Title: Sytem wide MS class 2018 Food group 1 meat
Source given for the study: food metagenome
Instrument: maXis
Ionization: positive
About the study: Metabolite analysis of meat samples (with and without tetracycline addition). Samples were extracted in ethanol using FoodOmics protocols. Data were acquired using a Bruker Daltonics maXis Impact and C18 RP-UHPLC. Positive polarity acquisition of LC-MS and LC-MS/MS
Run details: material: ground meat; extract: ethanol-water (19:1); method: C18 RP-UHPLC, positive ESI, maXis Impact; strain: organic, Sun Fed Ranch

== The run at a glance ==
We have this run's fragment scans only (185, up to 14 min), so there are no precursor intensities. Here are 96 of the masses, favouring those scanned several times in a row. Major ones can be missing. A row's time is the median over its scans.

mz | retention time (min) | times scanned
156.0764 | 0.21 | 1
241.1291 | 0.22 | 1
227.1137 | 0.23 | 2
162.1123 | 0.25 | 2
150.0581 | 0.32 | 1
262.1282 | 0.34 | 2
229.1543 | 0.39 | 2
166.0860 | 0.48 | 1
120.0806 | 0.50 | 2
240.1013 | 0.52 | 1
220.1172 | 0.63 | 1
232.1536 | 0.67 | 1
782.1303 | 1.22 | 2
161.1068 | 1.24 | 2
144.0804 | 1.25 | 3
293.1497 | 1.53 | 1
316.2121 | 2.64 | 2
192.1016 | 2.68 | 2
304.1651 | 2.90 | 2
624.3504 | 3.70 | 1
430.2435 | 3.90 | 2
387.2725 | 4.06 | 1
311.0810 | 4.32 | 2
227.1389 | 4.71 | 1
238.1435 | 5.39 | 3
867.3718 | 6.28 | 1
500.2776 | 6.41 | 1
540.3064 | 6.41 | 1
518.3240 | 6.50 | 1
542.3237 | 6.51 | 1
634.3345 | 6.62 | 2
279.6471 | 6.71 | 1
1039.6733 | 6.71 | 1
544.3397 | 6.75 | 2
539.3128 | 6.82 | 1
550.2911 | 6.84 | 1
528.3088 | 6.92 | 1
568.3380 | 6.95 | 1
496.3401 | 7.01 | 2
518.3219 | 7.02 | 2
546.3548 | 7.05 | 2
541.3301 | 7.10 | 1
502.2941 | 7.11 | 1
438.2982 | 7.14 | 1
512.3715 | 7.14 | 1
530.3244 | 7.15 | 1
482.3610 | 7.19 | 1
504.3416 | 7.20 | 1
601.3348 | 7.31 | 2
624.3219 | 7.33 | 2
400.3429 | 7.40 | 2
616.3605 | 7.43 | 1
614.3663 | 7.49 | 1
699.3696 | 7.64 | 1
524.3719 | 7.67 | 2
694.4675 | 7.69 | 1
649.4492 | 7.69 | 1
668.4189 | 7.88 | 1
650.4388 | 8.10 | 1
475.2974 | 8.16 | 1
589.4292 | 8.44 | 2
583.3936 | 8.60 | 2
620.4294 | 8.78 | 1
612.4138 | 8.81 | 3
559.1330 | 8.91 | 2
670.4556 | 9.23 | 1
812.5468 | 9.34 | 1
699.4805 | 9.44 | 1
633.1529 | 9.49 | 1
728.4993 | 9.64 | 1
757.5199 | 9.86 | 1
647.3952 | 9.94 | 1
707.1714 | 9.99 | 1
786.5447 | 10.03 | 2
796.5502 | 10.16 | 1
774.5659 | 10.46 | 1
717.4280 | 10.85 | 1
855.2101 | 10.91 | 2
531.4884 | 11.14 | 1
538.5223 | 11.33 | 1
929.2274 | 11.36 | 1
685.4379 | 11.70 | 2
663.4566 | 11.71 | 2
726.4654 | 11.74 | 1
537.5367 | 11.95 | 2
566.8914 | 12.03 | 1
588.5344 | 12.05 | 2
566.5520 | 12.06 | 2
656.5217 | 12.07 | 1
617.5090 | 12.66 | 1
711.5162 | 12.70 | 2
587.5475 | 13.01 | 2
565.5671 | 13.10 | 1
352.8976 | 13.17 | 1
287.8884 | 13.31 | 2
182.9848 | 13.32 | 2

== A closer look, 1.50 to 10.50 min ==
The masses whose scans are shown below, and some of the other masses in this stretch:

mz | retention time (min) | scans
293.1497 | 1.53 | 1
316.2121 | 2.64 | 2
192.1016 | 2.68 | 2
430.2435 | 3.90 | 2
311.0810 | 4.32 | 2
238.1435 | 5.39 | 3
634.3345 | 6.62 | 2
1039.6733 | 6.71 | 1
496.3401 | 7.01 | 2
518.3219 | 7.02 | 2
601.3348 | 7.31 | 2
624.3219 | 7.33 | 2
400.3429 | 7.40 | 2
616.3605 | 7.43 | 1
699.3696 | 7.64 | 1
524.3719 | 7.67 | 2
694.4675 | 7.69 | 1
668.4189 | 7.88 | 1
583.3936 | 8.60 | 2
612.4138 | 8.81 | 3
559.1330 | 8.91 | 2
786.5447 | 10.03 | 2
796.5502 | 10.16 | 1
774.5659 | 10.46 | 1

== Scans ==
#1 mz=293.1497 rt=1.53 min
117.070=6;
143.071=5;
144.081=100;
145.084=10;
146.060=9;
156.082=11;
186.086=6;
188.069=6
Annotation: Tentative composition C15H21N2O4+.
Peak assignments:
- m/z 188.069 C11H10NO2+ loss of C4H11NO2
- m/z 146.060 C9H8NO+ loss of C6H13NO3
- m/z 144.081 C10H10N+ loss of C5H11NO4
- m/z 143.071 C7H11O3+ loss of C8H10N2O
- m/z 117.070 C9H9+ loss of C6H12N2O4
Structure candidates for C15H20N2O4 [M+H]+, most likely first:
- 15% NCCc1cn(C2OC(CO)C(O)C2O)c2ccccc12 (in silico)
- 85% not listed

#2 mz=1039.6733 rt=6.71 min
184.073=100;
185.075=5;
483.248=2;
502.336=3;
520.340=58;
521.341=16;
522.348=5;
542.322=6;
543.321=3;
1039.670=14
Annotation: Tentative composition C52H101N2O14P2+.
Peak assignments:
- m/z 1039.670 C52H101N2O14P2+ precursor
- m/z 184.073 C5H15NO4P+

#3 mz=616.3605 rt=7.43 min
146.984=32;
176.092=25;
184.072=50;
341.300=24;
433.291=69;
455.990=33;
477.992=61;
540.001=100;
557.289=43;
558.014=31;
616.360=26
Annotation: Composition C29H56NNaO9P+; not identified further.

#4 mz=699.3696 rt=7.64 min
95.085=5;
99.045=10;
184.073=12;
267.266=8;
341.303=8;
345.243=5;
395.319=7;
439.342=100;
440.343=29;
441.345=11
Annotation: A weak lead: PI 23:1;O, C32H59O14P, [M+H]+.
Peak assignments:
- m/z 439.342 C26H47O5+
- m/z 345.243 C22H33O3+
- m/z 341.303 C21H41O3+
- m/z 267.266 C18H35O+
- m/z 99.045 C5H7O2+
- m/z 95.085 C7H11+

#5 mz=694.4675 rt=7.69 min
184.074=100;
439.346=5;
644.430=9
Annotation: Tentative composition C35H69NO10P+.
Peak assignments:
- m/z 644.430 C34H63NO8P+
- m/z 184.074 C5H15NO4P+

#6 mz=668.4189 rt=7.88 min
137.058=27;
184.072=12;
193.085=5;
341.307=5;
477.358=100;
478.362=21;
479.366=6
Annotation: Formula candidates: C36H64NO6P2+, score 0.35. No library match.

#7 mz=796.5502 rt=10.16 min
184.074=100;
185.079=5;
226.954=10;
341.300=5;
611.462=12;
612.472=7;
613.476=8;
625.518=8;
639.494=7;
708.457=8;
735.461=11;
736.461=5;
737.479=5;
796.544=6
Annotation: Tentative composition C42H80NNaO9P+.
Peak assignments:
- m/z 796.544 C42H80NNaO9P+ precursor
- m/z 708.457 C37H68NNaO8P+ loss of C5H12O

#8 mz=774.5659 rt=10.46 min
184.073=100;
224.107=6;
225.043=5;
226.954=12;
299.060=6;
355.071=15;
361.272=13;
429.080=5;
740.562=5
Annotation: Likely the lipid PC 34:2;O (C42H80NO9P, [M+H]+).
Peak assignments:
- m/z 361.272 C23H37O3+
- m/z 224.107 C15H14NO+
- m/z 184.073 C5H15NO4P+

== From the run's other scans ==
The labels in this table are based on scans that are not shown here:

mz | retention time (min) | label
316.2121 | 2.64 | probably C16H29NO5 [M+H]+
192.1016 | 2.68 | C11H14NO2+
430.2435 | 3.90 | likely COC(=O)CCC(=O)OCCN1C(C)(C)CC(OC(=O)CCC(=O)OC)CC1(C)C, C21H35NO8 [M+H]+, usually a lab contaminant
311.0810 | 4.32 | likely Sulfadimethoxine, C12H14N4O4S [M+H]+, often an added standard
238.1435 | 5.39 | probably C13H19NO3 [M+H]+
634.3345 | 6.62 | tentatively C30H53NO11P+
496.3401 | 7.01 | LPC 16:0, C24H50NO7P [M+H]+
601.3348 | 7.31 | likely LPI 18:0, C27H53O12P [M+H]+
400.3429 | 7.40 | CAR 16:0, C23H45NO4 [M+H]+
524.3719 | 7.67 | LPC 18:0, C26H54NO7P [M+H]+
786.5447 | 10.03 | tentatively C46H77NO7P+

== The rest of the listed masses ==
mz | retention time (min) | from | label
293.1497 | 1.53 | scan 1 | tentatively C15H21N2O4+
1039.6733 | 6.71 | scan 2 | tentatively C52H101N2O14P2+
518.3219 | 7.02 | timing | probably [M+Na]+ of the molecule that gives 496.3401 (LPC 16:0)
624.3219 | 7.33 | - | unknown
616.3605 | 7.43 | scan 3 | probably C29H56NNaO9P+
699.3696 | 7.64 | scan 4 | tentatively PI 23:1;O, C32H59O14P [M+H]+
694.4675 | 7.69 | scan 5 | tentatively C35H69NO10P+
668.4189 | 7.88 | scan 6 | unknown
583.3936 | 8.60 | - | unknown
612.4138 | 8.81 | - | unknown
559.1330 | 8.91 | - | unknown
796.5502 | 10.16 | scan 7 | tentatively C42H80NNaO9P+
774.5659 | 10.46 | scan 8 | likely PC 34:2;O, C42H80NO9P [M+H]+

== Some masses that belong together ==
- At 7.01 min, 2 masses probably come from one molecule, LPC 16:0 (C24H50NO7P): 496.3401 [M+H]+ and 518.3219 [M+Na]+.